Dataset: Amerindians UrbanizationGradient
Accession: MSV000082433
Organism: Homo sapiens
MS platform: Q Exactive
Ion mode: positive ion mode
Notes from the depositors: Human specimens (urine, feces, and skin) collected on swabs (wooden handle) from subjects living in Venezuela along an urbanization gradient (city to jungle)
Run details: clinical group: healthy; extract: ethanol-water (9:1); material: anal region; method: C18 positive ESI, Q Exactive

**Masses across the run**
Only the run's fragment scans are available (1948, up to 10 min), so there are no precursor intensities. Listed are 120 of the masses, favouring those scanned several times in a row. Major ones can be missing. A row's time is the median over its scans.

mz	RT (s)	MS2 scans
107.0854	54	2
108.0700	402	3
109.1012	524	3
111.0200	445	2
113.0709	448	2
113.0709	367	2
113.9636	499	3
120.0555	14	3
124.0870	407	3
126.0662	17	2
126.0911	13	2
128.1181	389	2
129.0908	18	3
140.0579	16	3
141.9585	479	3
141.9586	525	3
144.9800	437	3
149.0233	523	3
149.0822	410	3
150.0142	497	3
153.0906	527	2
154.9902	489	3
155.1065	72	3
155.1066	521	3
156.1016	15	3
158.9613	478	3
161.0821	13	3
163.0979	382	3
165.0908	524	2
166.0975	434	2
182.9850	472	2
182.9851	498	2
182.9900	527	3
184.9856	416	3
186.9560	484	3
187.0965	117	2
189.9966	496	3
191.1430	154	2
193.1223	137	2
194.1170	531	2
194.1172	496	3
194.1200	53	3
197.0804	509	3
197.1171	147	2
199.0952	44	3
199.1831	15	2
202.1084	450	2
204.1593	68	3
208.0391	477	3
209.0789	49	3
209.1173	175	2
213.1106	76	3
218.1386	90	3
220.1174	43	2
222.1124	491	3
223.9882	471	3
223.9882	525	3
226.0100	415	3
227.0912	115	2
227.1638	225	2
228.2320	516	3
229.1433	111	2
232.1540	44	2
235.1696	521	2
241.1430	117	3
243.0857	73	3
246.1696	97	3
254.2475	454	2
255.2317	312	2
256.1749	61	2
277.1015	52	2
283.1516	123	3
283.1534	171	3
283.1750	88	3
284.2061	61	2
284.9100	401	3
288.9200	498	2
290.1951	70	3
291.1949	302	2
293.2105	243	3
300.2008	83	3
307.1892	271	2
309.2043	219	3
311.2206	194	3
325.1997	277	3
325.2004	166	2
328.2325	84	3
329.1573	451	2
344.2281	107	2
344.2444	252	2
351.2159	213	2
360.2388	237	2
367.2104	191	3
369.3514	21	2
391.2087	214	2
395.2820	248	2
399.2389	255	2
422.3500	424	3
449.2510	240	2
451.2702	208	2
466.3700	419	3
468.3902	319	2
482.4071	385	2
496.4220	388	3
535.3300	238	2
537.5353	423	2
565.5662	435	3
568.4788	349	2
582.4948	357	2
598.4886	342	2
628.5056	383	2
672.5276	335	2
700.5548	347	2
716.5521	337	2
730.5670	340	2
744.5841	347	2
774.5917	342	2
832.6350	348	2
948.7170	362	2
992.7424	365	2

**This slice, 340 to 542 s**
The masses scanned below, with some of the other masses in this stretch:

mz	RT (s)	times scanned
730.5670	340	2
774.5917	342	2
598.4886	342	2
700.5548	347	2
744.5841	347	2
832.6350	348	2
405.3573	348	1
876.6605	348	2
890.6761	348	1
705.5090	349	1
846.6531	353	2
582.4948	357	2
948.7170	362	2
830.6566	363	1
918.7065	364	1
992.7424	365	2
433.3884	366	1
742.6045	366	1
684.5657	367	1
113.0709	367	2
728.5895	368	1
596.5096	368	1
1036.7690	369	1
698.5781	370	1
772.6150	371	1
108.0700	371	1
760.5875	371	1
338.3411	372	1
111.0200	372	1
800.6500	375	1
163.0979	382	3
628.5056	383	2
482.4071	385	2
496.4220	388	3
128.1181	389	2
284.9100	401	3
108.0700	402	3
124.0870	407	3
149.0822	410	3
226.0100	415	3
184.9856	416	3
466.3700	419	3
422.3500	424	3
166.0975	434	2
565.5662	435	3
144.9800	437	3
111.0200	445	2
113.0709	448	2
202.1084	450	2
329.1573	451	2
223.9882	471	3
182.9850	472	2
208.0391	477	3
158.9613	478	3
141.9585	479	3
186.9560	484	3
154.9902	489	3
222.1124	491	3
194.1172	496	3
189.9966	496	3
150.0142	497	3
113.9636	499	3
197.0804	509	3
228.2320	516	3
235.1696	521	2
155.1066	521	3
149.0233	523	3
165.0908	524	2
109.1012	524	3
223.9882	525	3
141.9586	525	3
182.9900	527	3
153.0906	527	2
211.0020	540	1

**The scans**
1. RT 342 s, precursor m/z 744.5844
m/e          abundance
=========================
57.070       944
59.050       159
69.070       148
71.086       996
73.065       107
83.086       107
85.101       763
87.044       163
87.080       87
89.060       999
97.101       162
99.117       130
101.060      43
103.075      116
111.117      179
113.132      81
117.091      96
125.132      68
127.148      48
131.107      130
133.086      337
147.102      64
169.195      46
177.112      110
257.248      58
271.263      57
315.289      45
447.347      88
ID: Ion C38H82NO12+, likely [M+NH4]+ of C38H78O12; structure open. Confidence 0.87. Class: Organooxygen compounds.
Fragment ions: 315.289 = C19H39O3+ | 271.263 = C17H35O2+ | 257.248 = C16H33O2+ | 177.112 = C8H17O4+ | 169.195 = C12H25+ | 147.102 = C7H15O3+ | 133.086 = C6H13O3+ | 131.107 = C7H15O2+ | 127.148 = C9H19+ | 125.132 = C9H17+ | 117.091 = C6H13O2+ | 113.132 = C8H17+ | 111.117 = C8H15+ | 103.075 = C5H11O2+ | 101.060 = C5H9O2+ | 99.117 = C7H15+ | 97.101 = C7H13+ | 89.060 = C4H9O2+ | 87.080 = C5H11O+ | 87.044 = C4H7O2+ | 85.101 = C6H13+ | 83.086 = C6H11+ | 73.065 = C4H9O+ | 71.086 = C5H11+ | 69.070 = C5H9+ | 59.050 = C3H7O+ | 57.070 = C4H9+
Ranked candidates for C38H78O12 [M+NH4]+: CCCCCCCCCCCCOCC(C)OCC(C)OCC(C)OCC(C)OCCOCCOCCOCCOCCOCCOCCO (in silico) 15% | not listed 85%

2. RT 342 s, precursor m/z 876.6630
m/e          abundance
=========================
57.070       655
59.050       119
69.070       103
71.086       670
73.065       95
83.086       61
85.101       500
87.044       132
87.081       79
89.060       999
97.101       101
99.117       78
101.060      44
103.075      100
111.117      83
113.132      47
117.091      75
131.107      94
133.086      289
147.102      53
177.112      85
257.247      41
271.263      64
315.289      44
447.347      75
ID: Tentatively CCCCCCCCCCCCCCCCOCCOCCOCCOCCOCCOCCOCCOCCOCCOCCOCCOCCOCCOCCO or a related isomer (C44H90O15, [M+NH4]+). Confidence 0.57. Class: Organooxygen compounds.
Fragment ions: 447.347 = C28H47O4+ | 315.289 = C19H39O3+ | 271.263 = C17H35O2+ | 257.247 = C16H33O2+ | 177.112 = C8H17O4+ | 147.102 = C7H15O3+ | 133.086 = C6H13O3+ | 131.107 = C7H15O2+ | 117.091 = C6H13O2+ | 113.132 = C8H17+ | 111.117 = C8H15+ | 103.075 = C5H11O2+ | 101.060 = C5H9O2+ | 99.117 = C7H15+ | 97.101 = C7H13+ | 89.060 = C4H9O2+ | 87.081 = C5H11O+ | 87.044 = C4H7O2+ | 85.101 = C6H13+ | 83.086 = C6H11+ | 73.065 = C4H9O+ | 71.086 = C5H11+ | 69.070 = C5H9+ | 59.050 = C3H7O+ | 57.070 = C4H9+

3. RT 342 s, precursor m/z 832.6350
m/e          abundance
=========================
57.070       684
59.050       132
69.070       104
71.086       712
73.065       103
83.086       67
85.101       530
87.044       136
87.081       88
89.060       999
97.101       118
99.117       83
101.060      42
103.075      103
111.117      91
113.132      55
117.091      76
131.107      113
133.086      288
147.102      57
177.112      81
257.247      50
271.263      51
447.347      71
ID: Tentatively CCCCCCCCCCCCCCCCOCCOCCOCCOCCOCCOCCOCCOCCOCCOCCOCCOCCOCCO or a related isomer (C42H86O14, [M+NH4]+). Confidence 0.51. Class: Organooxygen compounds.
Fragment ions: 447.347 = C28H47O4+ | 271.263 = C17H35O2+ | 257.247 = C16H33O2+ | 177.112 = C8H17O4+ | 147.102 = C7H15O3+ | 133.086 = C6H13O3+ | 131.107 = C7H15O2+ | 117.091 = C6H13O2+ | 113.132 = C8H17+ | 111.117 = C8H15+ | 103.075 = C5H11O2+ | 101.060 = C5H9O2+ | 99.117 = C7H15+ | 97.101 = C7H13+ | 89.060 = C4H9O2+ | 87.081 = C5H11O+ | 87.044 = C4H7O2+ | 85.101 = C6H13+ | 83.086 = C6H11+ | 73.065 = C4H9O+ | 71.086 = C5H11+ | 69.070 = C5H9+ | 59.050 = C3H7O+ | 57.070 = C4H9+

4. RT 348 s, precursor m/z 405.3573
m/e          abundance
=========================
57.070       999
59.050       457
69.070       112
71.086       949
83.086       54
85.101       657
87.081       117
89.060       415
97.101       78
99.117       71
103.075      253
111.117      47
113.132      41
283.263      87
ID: Ion C23H49O5+, likely [M+H]+ of C23H48O5; structure open. Confidence 0.80.
Fragment ions: 113.132 = C8H17+ | 111.117 = C8H15+ | 103.075 = C5H11O2+ | 99.117 = C7H15+ | 97.101 = C7H13+ | 87.081 = C5H11O+ | 85.101 = C6H13+ | 83.086 = C6H11+ | 71.086 = C5H11+ | 69.070 = C5H9+ | 59.050 = C3H7O+ | 57.070 = C4H9+

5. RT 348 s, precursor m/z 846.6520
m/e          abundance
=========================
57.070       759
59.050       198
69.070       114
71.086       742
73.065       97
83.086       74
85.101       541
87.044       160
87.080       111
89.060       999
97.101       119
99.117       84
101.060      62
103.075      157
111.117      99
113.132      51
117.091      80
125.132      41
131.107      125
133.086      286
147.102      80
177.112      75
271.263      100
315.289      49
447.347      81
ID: Ion C43H92NO14+, likely [M+NH4]+ of C43H88O14; structure open. Confidence 0.76. Class: Organooxygen compounds.
Fragment ions: 447.347 = C28H47O4+ | 315.289 = C19H39O3+ | 271.263 = C17H35O2+ | 177.112 = C8H17O4+ | 147.102 = C7H15O3+ | 133.086 = C6H13O3+ | 131.107 = C7H15O2+ | 125.132 = C9H17+ | 117.091 = C6H13O2+ | 113.132 = C8H17+ | 111.117 = C8H15+ | 103.075 = C5H11O2+ | 101.060 = C5H9O2+ | 99.117 = C7H15+ | 97.101 = C7H13+ | 89.060 = C4H9O2+ | 87.080 = C5H11O+ | 87.044 = C4H7O2+ | 85.101 = C6H13+ | 83.086 = C6H11+ | 73.065 = C4H9O+ | 71.086 = C5H11+ | 69.070 = C5H9+ | 59.050 = C3H7O+ | 57.070 = C4H9+

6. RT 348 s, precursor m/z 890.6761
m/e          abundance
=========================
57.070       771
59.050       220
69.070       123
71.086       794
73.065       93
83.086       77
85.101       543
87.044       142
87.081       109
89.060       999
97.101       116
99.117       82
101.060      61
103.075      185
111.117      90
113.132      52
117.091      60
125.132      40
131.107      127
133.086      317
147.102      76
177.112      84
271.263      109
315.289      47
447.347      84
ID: Tentatively CCCCCCCCCCCCCCCCCOCCOCCOCCOCCOCCOCCOCCOCCOCCOCCOCCOCCOCCOCCO or a related isomer (C45H92O15, [M+NH4]+). Confidence 0.51. Class: Organooxygen compounds.
Fragment ions: 447.347 = C28H47O4+ | 315.289 = C19H39O3+ | 271.263 = C17H35O2+ | 177.112 = C8H17O4+ | 147.102 = C7H15O3+ | 133.086 = C6H13O3+ | 131.107 = C7H15O2+ | 125.132 = C9H17+ | 117.091 = C6H13O2+ | 113.132 = C8H17+ | 111.117 = C8H15+ | 103.075 = C5H11O2+ | 101.060 = C5H9O2+ | 99.117 = C7H15+ | 97.101 = C7H13+ | 89.060 = C4H9O2+ | 87.081 = C5H11O+ | 87.044 = C4H7O2+ | 85.101 = C6H13+ | 83.086 = C6H11+ | 73.065 = C4H9O+ | 71.086 = C5H11+ | 69.070 = C5H9+ | 59.050 = C3H7O+ | 57.070 = C4H9+

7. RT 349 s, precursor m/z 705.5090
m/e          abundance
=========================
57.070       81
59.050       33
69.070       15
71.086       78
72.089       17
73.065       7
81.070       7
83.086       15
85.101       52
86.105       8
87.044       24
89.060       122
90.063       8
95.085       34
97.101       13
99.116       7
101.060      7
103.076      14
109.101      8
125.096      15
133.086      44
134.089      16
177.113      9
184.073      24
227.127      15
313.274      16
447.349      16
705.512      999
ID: Tentatively CCCCCCCCCCCCCCCCOCCOCCOCCOCCOCCOCCOCCOCCOCCOCCO or a related isomer (C36H74O11, [M+Na]+). Confidence 0.50. Class: Organooxygen compounds. Another ion of the same compound would help confirm this.
Fragment ions: 705.512 = C36H74NaO11+ (precursor) | 313.274 = C19H37O3+ | 227.127 = C12H19O4+ | 177.113 = C8H17O4+ | 133.086 = C6H13O3+ | 125.096 = C8H13O+ | 109.101 = C8H13+ | 103.076 = C5H11O2+ | 101.060 = C5H9O2+ | 99.116 = C7H15+ | 97.101 = C7H13+ | 95.085 = C7H11+ | 89.060 = C4H9O2+ | 87.044 = C4H7O2+ | 85.101 = C6H13+ | 83.086 = C6H11+ | 81.070 = C6H9+ | 73.065 = C4H9O+ | 71.086 = C5H11+ | 69.070 = C5H9+ | 59.050 = C3H7O+ | 57.070 = C4H9+

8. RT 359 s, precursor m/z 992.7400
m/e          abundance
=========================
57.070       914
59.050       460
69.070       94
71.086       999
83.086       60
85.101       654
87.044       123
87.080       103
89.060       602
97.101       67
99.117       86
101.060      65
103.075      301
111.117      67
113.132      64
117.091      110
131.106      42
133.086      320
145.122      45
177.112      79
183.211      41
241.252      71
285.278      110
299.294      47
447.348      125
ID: Tentatively CCCCCCCCCCCCCCCCCCOCCOCCOCCOCCOCCOCCOCCOCCOCCOCCOCCOCCOCCOCCOCCOCCO or a related isomer (C50H102O17, [M+NH4]+). Confidence 0.51.
Fragment ions: 447.348 = C28H47O4+ | 299.294 = C19H39O2+ | 285.278 = C18H37O2+ | 241.252 = C16H33O+ | 183.211 = C13H27+ | 177.112 = C8H17O4+ | 145.122 = C8H17O2+ | 133.086 = C6H13O3+ | 131.106 = C7H15O2+ | 117.091 = C6H13O2+ | 113.132 = C8H17+ | 111.117 = C8H15+ | 103.075 = C5H11O2+ | 101.060 = C5H9O2+ | 99.117 = C7H15+ | 97.101 = C7H13+ | 89.060 = C4H9O2+ | 87.080 = C5H11O+ | 87.044 = C4H7O2+ | 85.101 = C6H13+ | 83.086 = C6H11+ | 71.086 = C5H11+ | 69.070 = C5H9+ | 59.050 = C3H7O+ | 57.070 = C4H9+
Ranked candidates for C50H102O17 [M+NH4]+: CCCCCCCCCCCCCCCCCCOCCOCCOCCOCCOCCOCCOCCOCCOCCOCCOCCOCCOCCOCCOCCOCCO 40% | CC(C)CCCCCCCCCCCCCCCOCCOCCOCCOCCOCCOCCOCCOCCOCCOCCOCCOCCOCCOCCOCCOCCO 7% | not listed 53%

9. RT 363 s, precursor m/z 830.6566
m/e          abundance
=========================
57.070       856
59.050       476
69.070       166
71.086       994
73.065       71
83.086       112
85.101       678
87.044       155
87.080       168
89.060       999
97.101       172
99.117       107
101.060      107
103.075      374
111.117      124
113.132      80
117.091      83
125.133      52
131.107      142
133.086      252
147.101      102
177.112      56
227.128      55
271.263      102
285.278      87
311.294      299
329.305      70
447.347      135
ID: Tentative composition C43H92NO13+. Confidence 0.52.
Fragment ions: 447.347 = C28H47O4+ | 329.305 = C20H41O3+ | 311.294 = C20H39O2+ | 285.278 = C18H37O2+ | 271.263 = C17H35O2+ | 227.128 = C12H19O4+ | 177.112 = C8H17O4+ | 147.101 = C7H15O3+ | 133.086 = C6H13O3+ | 131.107 = C7H15O2+ | 125.133 = C9H17+ | 117.091 = C6H13O2+ | 113.132 = C8H17+ | 111.117 = C8H15+ | 103.075 = C5H11O2+ | 101.060 = C5H9O2+ | 99.117 = C7H15+ | 97.101 = C7H13+ | 89.060 = C4H9O2+ | 87.080 = C5H11O+ | 87.044 = C4H7O2+ | 85.101 = C6H13+ | 83.086 = C6H11+ | 73.065 = C4H9O+ | 71.086 = C5H11+ | 69.070 = C5H9+ | 59.050 = C3H7O+ | 57.070 = C4H9+
Ranked candidates for C43H88O13 [M+NH4]+: CCCCCCCCCCCCCOCC(C)OCC(C)OCC(C)OCC(C)OCC(C)OCC(C)OCCOCCOCCOCCOCCOCCO 11% | CCCCCCCCCCCCCCOCC(C)OCC(C)OCC(C)OCC(C)OCC(C)OCCOCCOCCOCCOCCOCCOCCO (in silico) 3% | not listed 86%

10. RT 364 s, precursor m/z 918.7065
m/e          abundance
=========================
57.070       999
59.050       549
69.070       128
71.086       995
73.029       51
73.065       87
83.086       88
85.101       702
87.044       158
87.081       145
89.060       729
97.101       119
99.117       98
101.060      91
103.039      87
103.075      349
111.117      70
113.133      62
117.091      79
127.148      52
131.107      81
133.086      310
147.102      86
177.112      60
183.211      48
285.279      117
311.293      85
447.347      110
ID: By mass alone: 127.148 C9H19+, 113.133 C8H17+, 111.117 C8H15+, 103.039 C4H7O3+, 99.117 C7H15+, 97.101 C7H13+, 89.060 C4H9O2+, 87.044 C4H7O2+, 85.101 C6H13+, 83.086 C6H11+, 73.065 C4H9O+, 73.029 C3H5O2+, 71.086 C5H11+, 69.070 C5H9+, 59.050 C3H7O+, 57.070 C4H9+. Possible markers: 89.060 (polyethylene glycol unit).

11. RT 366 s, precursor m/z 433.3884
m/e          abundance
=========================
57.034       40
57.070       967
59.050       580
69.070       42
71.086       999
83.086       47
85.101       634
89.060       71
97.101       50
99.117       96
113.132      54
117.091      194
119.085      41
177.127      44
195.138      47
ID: Ion C25H53O5+, likely [M+H]+ of C25H52O5; structure open. Confidence 0.87. Class: Organooxygen compounds.
Fragment ions: 195.138 = C12H19O2+ | 177.127 = C12H17O+ | 119.085 = C9H11+ | 117.091 = C6H13O2+ | 113.132 = C8H17+ | 99.117 = C7H15+ | 97.101 = C7H13+ | 85.101 = C6H13+ | 83.086 = C6H11+ | 71.086 = C5H11+ | 69.070 = C5H9+ | 59.050 = C3H7O+ | 57.070 = C4H9+ | 57.034 = C3H5O+
Ranked candidates for C25H52O5 [M+H]+: CCCCCCCCCCCCCOCC(C)OCC(C)OCC(C)OCC(C)O (in silico) 16% | not listed 84%

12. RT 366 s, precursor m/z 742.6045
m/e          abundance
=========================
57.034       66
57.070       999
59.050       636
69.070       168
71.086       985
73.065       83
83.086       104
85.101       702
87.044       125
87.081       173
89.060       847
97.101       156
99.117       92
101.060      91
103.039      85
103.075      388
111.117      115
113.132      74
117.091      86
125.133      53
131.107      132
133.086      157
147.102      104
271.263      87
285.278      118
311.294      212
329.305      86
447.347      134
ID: Tentatively CCCCCCCCCCCCCOCC(C)OCC(C)OCC(C)OCC(C)OCC(C)OCC(C)OCCOCCOCCOCCO or a related isomer (C39H80O11, [M+NH4]+). Confidence 0.50. Class: Organooxygen compounds.
Fragment ions: 329.305 = C20H41O3+ | 311.294 = C20H39O2+ | 285.278 = C18H37O2+ | 271.263 = C17H35O2+ | 147.102 = C7H15O3+ | 131.107 = C7H15O2+ | 125.133 = C9H17+ | 117.091 = C6H13O2+ | 113.132 = C8H17+ | 111.117 = C8H15+ | 103.075 = C5H11O2+ | 103.039 = C4H7O3+ | 101.060 = C5H9O2+ | 99.117 = C7H15+ | 97.101 = C7H13+ | 87.081 = C5H11O+ | 87.044 = C4H7O2+ | 85.101 = C6H13+ | 83.086 = C6H11+ | 73.065 = C4H9O+ | 71.086 = C5H11+ | 69.070 = C5H9+ | 59.050 = C3H7O+ | 57.070 = C4H9+ | 57.034 = C3H5O+
Ranked candidates for C39H80O11 [M+NH4]+: CCCCCCCCCCCCCOCC(C)OCC(C)OCC(C)OCC(C)OCC(C)OCC(C)OCCOCCOCCOCCO 23% | CCCCCCCCCCCCCCCOCC(C)OCC(C)OCC(C)OCC(C)OCCOCCOCCOCCOCCOCCO 7% | CCCCCCCCCCCCCCOCC(C)OCC(C)OCC(C)OCC(C)OCC(C)OCCOCCOCCOCCOCCO 4% | not listed 66%

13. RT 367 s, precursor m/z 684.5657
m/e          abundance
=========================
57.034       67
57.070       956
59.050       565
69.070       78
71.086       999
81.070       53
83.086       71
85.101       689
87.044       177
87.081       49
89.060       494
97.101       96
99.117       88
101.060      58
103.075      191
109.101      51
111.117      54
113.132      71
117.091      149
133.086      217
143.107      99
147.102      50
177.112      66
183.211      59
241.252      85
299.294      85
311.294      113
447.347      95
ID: Ion C36H78NO10+, likely [M+NH4]+ of C36H74O10; structure open. Confidence 0.92. Class: Organooxygen compounds. This scan alone may not settle the call.
Fragment ions: 311.294 = C20H39O2+ | 299.294 = C19H39O2+ | 241.252 = C16H33O+ | 183.211 = C13H27+ | 147.102 = C7H15O3+ | 143.107 = C8H15O2+ | 117.091 = C6H13O2+ | 113.132 = C8H17+ | 111.117 = C8H15+ | 109.101 = C8H13+ | 103.075 = C5H11O2+ | 101.060 = C5H9O2+ | 99.117 = C7H15+ | 97.101 = C7H13+ | 87.081 = C5H11O+ | 87.044 = C4H7O2+ | 85.101 = C6H13+ | 83.086 = C6H11+ | 81.070 = C6H9+ | 71.086 = C5H11+ | 69.070 = C5H9+ | 59.050 = C3H7O+ | 57.070 = C4H9+ | 57.034 = C3H5O+
Ranked candidates for C36H74O10 [M+NH4]+: CCCCCCCCCCCCOCC(C)OCC(C)OCC(C)OCC(C)OCC(C)OCC(C)OCCOCCOCCO 21% | CCCCCCCCCCCCCCCCCCOCCOCCOCCOCCOCCOCCOCCOCCOCCO 6% | CCCCCCCCCCCCCCOCC(C)OCC(C)OCC(C)OCC(C)OCCOCCOCCOCCOCCO 4% | not listed 69%

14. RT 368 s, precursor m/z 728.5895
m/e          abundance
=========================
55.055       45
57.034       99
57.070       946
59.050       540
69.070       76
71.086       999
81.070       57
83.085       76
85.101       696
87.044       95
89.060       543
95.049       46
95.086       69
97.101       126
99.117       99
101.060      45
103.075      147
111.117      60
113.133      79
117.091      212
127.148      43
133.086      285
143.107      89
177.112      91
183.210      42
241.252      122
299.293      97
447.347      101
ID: Ion C38H82NO11+, likely [M+NH4]+ of C38H78O11; structure open. This scan alone may not settle the call. Confidence 0.77.
Fragment ions: 299.293 = C19H39O2+ | 241.252 = C16H33O+ | 183.210 = C13H27+ | 143.107 = C8H15O2+ | 127.148 = C9H19+ | 117.091 = C6H13O2+ | 113.133 = C8H17+ | 111.117 = C8H15+ | 103.075 = C5H11O2+ | 101.060 = C5H9O2+ | 99.117 = C7H15+ | 97.101 = C7H13+ | 95.086 = C7H11+ | 95.049 = C6H7O+ | 87.044 = C4H7O2+ | 85.101 = C6H13+ | 83.085 = C6H11+ | 81.070 = C6H9+ | 71.086 = C5H11+ | 69.070 = C5H9+ | 59.050 = C3H7O+ | 57.070 = C4H9+ | 57.034 = C3H5O+ | 55.055 = C4H7+
Ranked candidates for C38H78O11 [M+NH4]+: CCCCCCCCCCCCCOCC(C)OCC(C)OCC(C)OCC(C)OCC(C)OCCOCCOCCOCCOCCO 17% | CCCCCCCCCCCCOCC(C)OCC(C)OCC(C)OCC(C)OCC(C)OCC(C)OCCOCCOCCOCCO 6% | CCCCCCCCCCCCCCOCC(C)OCC(C)OCC(C)OCC(C)OCCOCCOCCOCCOCCOCCO 3% | not listed 74%

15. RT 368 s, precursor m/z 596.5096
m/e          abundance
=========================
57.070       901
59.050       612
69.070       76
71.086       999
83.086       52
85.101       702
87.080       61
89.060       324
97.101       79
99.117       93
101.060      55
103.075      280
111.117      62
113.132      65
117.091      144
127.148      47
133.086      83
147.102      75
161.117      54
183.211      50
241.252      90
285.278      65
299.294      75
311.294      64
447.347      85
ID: Tentatively CCCCCCCCCCCCCOCC(C)OCC(C)OCC(C)OCC(C)OCC(C)OCCOCCO or a related isomer (C32H66O8, [M+NH4]+). Confidence 0.51. Class: Organooxygen compounds.
Fragment ions: 311.294 = C20H39O2+ | 299.294 = C19H39O2+ | 285.278 = C18H37O2+ | 241.252 = C16H33O+ | 183.211 = C13H27+ | 161.117 = C8H17O3+ | 147.102 = C7H15O3+ | 127.148 = C9H19+ | 117.091 = C6H13O2+ | 113.132 = C8H17+ | 111.117 = C8H15+ | 103.075 = C5H11O2+ | 101.060 = C5H9O2+ | 99.117 = C7H15+ | 97.101 = C7H13+ | 87.080 = C5H11O+ | 85.101 = C6H13+ | 83.086 = C6H11+ | 71.086 = C5H11+ | 69.070 = C5H9+ | 59.050 = C3H7O+ | 57.070 = C4H9+
Ranked candidates for C32H66O8 [M+NH4]+: CCCCCCCCCCCCCOCC(C)OCC(C)OCC(C)OCC(C)OCC(C)OCCOCCO 25% | CCCCCCCCCCCCCCOCC(C)OCC(C)OCC(C)OCC(C)OCCOCCOCCO 3% | not listed 72%

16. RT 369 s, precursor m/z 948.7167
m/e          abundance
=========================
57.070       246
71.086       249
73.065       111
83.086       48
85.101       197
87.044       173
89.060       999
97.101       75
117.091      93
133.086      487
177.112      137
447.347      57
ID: Ion C48H102NO16+, likely [M+NH4]+ of C48H98O16; structure open. Confidence 0.87.
Fragment ions: 447.347 = C28H47O4+ | 177.112 = C8H17O4+ | 133.086 = C6H13O3+ | 117.091 = C6H13O2+ | 97.101 = C7H13+ | 89.060 = C4H9O2+ | 87.044 = C4H7O2+ | 85.101 = C6H13+ | 83.086 = C6H11+ | 73.065 = C4H9O+ | 71.086 = C5H11+ | 57.070 = C4H9+
Ranked candidates for C48H98O16 [M+NH4]+: CCCCCCCCCCCCCCCCCCOCCOCCOCCOCCOCCOCCOCCOCCOCCOCCOCCOCCOCCOCCOCCO 48% | not listed 52%

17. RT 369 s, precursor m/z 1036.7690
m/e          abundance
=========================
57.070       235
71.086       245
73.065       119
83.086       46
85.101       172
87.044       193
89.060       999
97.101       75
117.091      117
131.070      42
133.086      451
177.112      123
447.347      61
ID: Ion C52H110NO18+, likely [M+NH4]+ of C52H106O18; structure open. Confidence 0.82.
Fragment ions: 447.347 = C28H47O4+ | 177.112 = C8H17O4+ | 133.086 = C6H13O3+ | 131.070 = C6H11O3+ | 117.091 = C6H13O2+ | 97.101 = C7H13+ | 89.060 = C4H9O2+ | 87.044 = C4H7O2+ | 85.101 = C6H13+ | 83.086 = C6H11+ | 73.065 = C4H9O+ | 71.086 = C5H11+ | 57.070 = C4H9+
Ranked candidates for C52H106O18 [M+NH4]+: CCCCCCCCCCCCCCCCCCOCCOCCOCCOCCOCCOCCOCCOCCOCCOCCOCCOCCOCCOCCOCCOCCOCCO 48% | not listed 52%

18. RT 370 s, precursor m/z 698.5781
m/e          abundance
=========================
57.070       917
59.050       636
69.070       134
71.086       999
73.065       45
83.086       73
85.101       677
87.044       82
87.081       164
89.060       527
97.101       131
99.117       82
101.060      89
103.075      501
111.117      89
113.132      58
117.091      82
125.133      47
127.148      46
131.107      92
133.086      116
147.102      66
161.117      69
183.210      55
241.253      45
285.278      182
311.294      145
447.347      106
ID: Tentative composition C37H80NO10+. Confidence 0.56.
Fragment ions: 311.294 = C20H39O2+ | 285.278 = C18H37O2+ | 241.253 = C16H33O+ | 183.210 = C13H27+ | 161.117 = C8H17O3+ | 147.102 = C7H15O3+ | 131.107 = C7H15O2+ | 127.148 = C9H19+ | 125.133 = C9H17+ | 117.091 = C6H13O2+ | 113.132 = C8H17+ | 111.117 = C8H15+ | 103.075 = C5H11O2+ | 101.060 = C5H9O2+ | 99.117 = C7H15+ | 97.101 = C7H13+ | 87.081 = C5H11O+ | 87.044 = C4H7O2+ | 85.101 = C6H13+ | 83.086 = C6H11+ | 73.065 = C4H9O+ | 71.086 = C5H11+ | 69.070 = C5H9+ | 59.050 = C3H7O+ | 57.070 = C4H9+
Ranked candidates for C37H76O10 [M+NH4]+: CCCCCCCCCCCCCOCC(C)OCC(C)OCC(C)OCC(C)OCC(C)OCC(C)OCCOCCOCCO 20% | CCCCCCCCCCCCCCCOCC(C)OCC(C)OCC(C)OCC(C)OCCOCCOCCOCCOCCO 5% | CCCCCCCCCCCCCCOCC(C)OCC(C)OCC(C)OCC(C)OCC(C)OCCOCCOCCOCCO 4% | not listed 71%

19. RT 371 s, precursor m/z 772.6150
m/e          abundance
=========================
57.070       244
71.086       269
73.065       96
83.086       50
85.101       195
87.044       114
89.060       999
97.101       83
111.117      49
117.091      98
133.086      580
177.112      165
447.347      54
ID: Tentatively CCCCCCCCCCCCCCCCCCOCCOCCOCCOCCOCCOCCOCCOCCOCCOCCOCCO or a related isomer (C40H82O12, [M+NH4]+). Confidence 0.58. Class: Organooxygen compounds.
Fragment ions: 177.112 = C8H17O4+ | 133.086 = C6H13O3+ | 117.091 = C6H13O2+ | 111.117 = C8H15+ | 97.101 = C7H13+ | 89.060 = C4H9O2+ | 87.044 = C4H7O2+ | 85.101 = C6H13+ | 83.086 = C6H11+ | 73.065 = C4H9O+ | 71.086 = C5H11+ | 57.070 = C4H9+

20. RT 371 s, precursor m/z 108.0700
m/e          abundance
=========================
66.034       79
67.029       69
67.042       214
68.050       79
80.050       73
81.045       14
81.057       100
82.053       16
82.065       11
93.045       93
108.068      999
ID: By mass alone: 93.045 C5H5N2+, 81.045 C4H5N2+, 80.050 C5H6N+, 68.050 C4H6N+, 67.029 C3H3N2+, 66.034 C4H4N+.

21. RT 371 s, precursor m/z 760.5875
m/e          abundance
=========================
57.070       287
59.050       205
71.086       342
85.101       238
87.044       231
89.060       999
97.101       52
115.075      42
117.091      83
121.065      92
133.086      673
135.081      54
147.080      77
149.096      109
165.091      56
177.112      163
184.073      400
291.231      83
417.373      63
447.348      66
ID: Ion formula C42H83NO8P+; adduct and structure open. Confidence 0.92. Class: Glycerophospholipids. This scan alone may not settle the call.
Fragment ions: 417.373 = C28H49O2+ | 291.231 = C19H31O2+ | 184.073 = C5H15NO4P+ | 165.091 = C10H13O2+ | 149.096 = C10H13O+ | 147.080 = C10H11O+ | 135.081 = C9H11O+ | 121.065 = C8H9O+ | 117.091 = C6H13O2+ | 115.075 = C6H11O2+ | 97.101 = C7H13+ | 87.044 = C4H7O2+ | 85.101 = C6H13+ | 71.086 = C5H11+ | 59.050 = C3H7O+ | 57.070 = C4H9+

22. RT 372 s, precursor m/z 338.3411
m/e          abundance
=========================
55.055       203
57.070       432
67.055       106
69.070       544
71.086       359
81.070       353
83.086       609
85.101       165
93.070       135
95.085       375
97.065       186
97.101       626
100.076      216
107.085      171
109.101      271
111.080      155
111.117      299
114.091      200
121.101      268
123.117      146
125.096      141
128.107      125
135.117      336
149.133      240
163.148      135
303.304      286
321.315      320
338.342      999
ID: Ion C22H44NO+, likely [M+H]+ of C22H43NO; structure open. Confidence 0.95. Class: Fatty Acyls.
Fragment ions: 338.342 = C22H44NO+ (precursor) | 321.315 = C22H41O+ | 303.304 = C22H39+ | 163.148 = C12H19+ | 149.133 = C11H17+ | 135.117 = C10H15+ | 128.107 = C7H14NO+ | 125.096 = C8H13O+ | 123.117 = C9H15+ | 121.101 = C9H13+ | 114.091 = C6H12NO+ | 111.117 = C8H15+ | 111.080 = C7H11O+ | 109.101 = C8H13+ | 107.085 = C8H11+ | 100.076 = C5H10NO+ | 97.101 = C7H13+ | 97.065 = C6H9O+ | 95.085 = C7H11+ | 93.070 = C7H9+ | 85.101 = C6H13+ | 83.086 = C6H11+ | 81.070 = C6H9+ | 71.086 = C5H11+ | 69.070 = C5H9+ | 67.055 = C5H7+ | 57.070 = C4H9+ | 55.055 = C4H7+

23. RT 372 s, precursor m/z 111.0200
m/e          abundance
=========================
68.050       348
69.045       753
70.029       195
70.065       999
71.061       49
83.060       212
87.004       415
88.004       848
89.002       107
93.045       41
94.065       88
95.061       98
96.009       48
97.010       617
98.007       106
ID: No confident match or formula.

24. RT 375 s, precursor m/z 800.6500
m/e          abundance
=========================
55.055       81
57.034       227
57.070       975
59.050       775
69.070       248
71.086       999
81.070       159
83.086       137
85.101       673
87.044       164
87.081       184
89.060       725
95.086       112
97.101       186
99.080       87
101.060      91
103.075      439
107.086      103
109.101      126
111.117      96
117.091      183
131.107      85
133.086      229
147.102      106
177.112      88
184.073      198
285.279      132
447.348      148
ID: Ion C42H90NO12+, likely [M+NH4]+ of C42H86O12; structure open. Confidence 0.89.
Fragment ions: 285.279 = C18H37O2+ | 147.102 = C7H15O3+ | 131.107 = C7H15O2+ | 117.091 = C6H13O2+ | 111.117 = C8H15+ | 109.101 = C8H13+ | 107.086 = C8H11+ | 103.075 = C5H11O2+ | 101.060 = C5H9O2+ | 99.080 = C6H11O+ | 97.101 = C7H13+ | 95.086 = C7H11+ | 87.081 = C5H11O+ | 87.044 = C4H7O2+ | 85.101 = C6H13+ | 83.086 = C6H11+ | 81.070 = C6H9+ | 71.086 = C5H11+ | 69.070 = C5H9+ | 59.050 = C3H7O+ | 57.070 = C4H9+ | 57.034 = C3H5O+ | 55.055 = C4H7+

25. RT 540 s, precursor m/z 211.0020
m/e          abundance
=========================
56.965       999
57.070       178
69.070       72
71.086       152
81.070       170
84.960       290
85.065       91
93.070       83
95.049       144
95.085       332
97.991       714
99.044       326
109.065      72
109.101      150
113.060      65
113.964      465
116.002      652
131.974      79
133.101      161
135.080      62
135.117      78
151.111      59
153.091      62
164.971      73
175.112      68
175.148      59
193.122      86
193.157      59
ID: Unassigned.

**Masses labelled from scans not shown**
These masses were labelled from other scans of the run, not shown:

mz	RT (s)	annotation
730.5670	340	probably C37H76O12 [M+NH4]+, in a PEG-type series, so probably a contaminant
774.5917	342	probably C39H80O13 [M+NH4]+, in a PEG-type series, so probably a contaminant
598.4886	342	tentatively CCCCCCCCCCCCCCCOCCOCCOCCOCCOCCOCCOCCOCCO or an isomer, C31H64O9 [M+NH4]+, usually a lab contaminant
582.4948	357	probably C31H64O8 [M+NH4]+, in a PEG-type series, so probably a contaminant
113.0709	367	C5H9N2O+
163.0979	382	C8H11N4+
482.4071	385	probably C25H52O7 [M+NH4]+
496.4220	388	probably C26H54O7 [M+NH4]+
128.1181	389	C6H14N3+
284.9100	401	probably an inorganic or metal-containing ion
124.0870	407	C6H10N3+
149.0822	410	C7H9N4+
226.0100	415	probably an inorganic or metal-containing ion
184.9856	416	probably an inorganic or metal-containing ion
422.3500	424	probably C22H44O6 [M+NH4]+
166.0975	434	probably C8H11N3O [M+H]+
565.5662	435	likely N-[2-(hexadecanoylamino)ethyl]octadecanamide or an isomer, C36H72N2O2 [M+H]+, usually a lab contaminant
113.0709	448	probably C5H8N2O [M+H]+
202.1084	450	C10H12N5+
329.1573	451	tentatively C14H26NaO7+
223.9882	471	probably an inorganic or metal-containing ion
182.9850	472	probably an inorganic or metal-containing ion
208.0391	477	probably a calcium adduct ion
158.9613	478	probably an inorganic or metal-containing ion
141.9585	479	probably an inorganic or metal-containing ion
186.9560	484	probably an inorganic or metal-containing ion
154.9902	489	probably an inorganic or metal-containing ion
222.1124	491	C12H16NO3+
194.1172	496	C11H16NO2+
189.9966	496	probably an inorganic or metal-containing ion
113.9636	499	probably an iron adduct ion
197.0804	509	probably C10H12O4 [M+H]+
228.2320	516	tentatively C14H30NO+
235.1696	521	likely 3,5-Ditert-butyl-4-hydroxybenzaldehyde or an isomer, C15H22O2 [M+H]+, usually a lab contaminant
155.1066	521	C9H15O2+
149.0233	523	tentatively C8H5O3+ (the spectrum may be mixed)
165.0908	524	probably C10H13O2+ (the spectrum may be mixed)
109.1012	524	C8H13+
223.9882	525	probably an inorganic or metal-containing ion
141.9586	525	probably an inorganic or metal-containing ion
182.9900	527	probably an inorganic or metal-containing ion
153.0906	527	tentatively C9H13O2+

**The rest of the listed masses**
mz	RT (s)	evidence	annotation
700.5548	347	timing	probably [M+NH4]+ of the molecule that gives 705.5090 (C36H74O11), usually a lab contaminant
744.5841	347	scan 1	probably C38H78O12 [M+NH4]+, in a PEG-type series, so probably a contaminant
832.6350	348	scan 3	tentatively CCCCCCCCCCCCCCCCOCCOCCOCCOCCOCCOCCOCCOCCOCCOCCOCCOCCOCCO or an isomer, C42H86O14 [M+NH4]+, usually a lab contaminant
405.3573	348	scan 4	probably C23H48O5 [M+H]+
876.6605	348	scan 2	tentatively CCCCCCCCCCCCCCCCOCCOCCOCCOCCOCCOCCOCCOCCOCCOCCOCCOCCOCCOCCO or an isomer, C44H90O15 [M+NH4]+, usually a lab contaminant
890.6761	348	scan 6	tentatively CCCCCCCCCCCCCCCCCOCCOCCOCCOCCOCCOCCOCCOCCOCCOCCOCCOCCOCCOCCO or an isomer, C45H92O15 [M+NH4]+, usually a lab contaminant
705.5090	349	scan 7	tentatively CCCCCCCCCCCCCCCCOCCOCCOCCOCCOCCOCCOCCOCCOCCOCCO or an isomer, C36H74O11 [M+Na]+, usually a lab contaminant
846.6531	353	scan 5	probably C43H88O14 [M+NH4]+, in a PEG-type series, so probably a contaminant
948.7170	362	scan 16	probably C48H98O16 [M+NH4]+, in a PEG-type series, so probably a contaminant
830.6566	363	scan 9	tentatively C43H92NO13+
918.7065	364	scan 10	not assigned
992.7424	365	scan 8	tentatively CCCCCCCCCCCCCCCCCCOCCOCCOCCOCCOCCOCCOCCOCCOCCOCCOCCOCCOCCOCCOCCOCCO or an isomer, C50H102O17 [M+NH4]+, usually a lab contaminant
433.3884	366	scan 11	probably C25H52O5 [M+H]+
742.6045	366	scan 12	tentatively CCCCCCCCCCCCCOCC(C)OCC(C)OCC(C)OCC(C)OCC(C)OCC(C)OCCOCCOCCOCCO or an isomer, C39H80O11 [M+NH4]+, usually a lab contaminant
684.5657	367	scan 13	probably C36H74O10 [M+NH4]+, in a PEG-type series, so probably a contaminant
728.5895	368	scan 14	probably C38H78O11 [M+NH4]+, in a PEG-type series, so probably a contaminant
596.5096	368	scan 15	tentatively CCCCCCCCCCCCCOCC(C)OCC(C)OCC(C)OCC(C)OCC(C)OCCOCCO or an isomer, C32H66O8 [M+NH4]+, usually a lab contaminant
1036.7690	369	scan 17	probably C52H106O18 [M+NH4]+, in a PEG-type series, so probably a contaminant
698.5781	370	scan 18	tentatively C37H80NO10+
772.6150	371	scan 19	tentatively CCCCCCCCCCCCCCCCCCOCCOCCOCCOCCOCCOCCOCCOCCOCCOCCOCCO or an isomer, C40H82O12 [M+NH4]+, usually a lab contaminant
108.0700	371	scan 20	not assigned
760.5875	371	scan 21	probably C42H83NO8P+
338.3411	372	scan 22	probably C22H43NO [M+H]+
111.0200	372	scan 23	not assigned
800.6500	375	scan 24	probably C42H86O12 [M+NH4]+
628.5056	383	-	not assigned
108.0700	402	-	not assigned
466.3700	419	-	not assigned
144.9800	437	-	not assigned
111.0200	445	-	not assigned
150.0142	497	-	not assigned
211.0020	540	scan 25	not assigned

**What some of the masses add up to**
- At 349 s, 2 masses probably come from one molecule, tentatively CCCCCCCCCCCCCCCCOCCOCCOCCOCCOCCOCCOCCOCCOCCOCCO or an isomer (C36H74O11), usually a lab contaminant: 705.5090 [M+Na]+ and 700.5548 [M+NH4]+.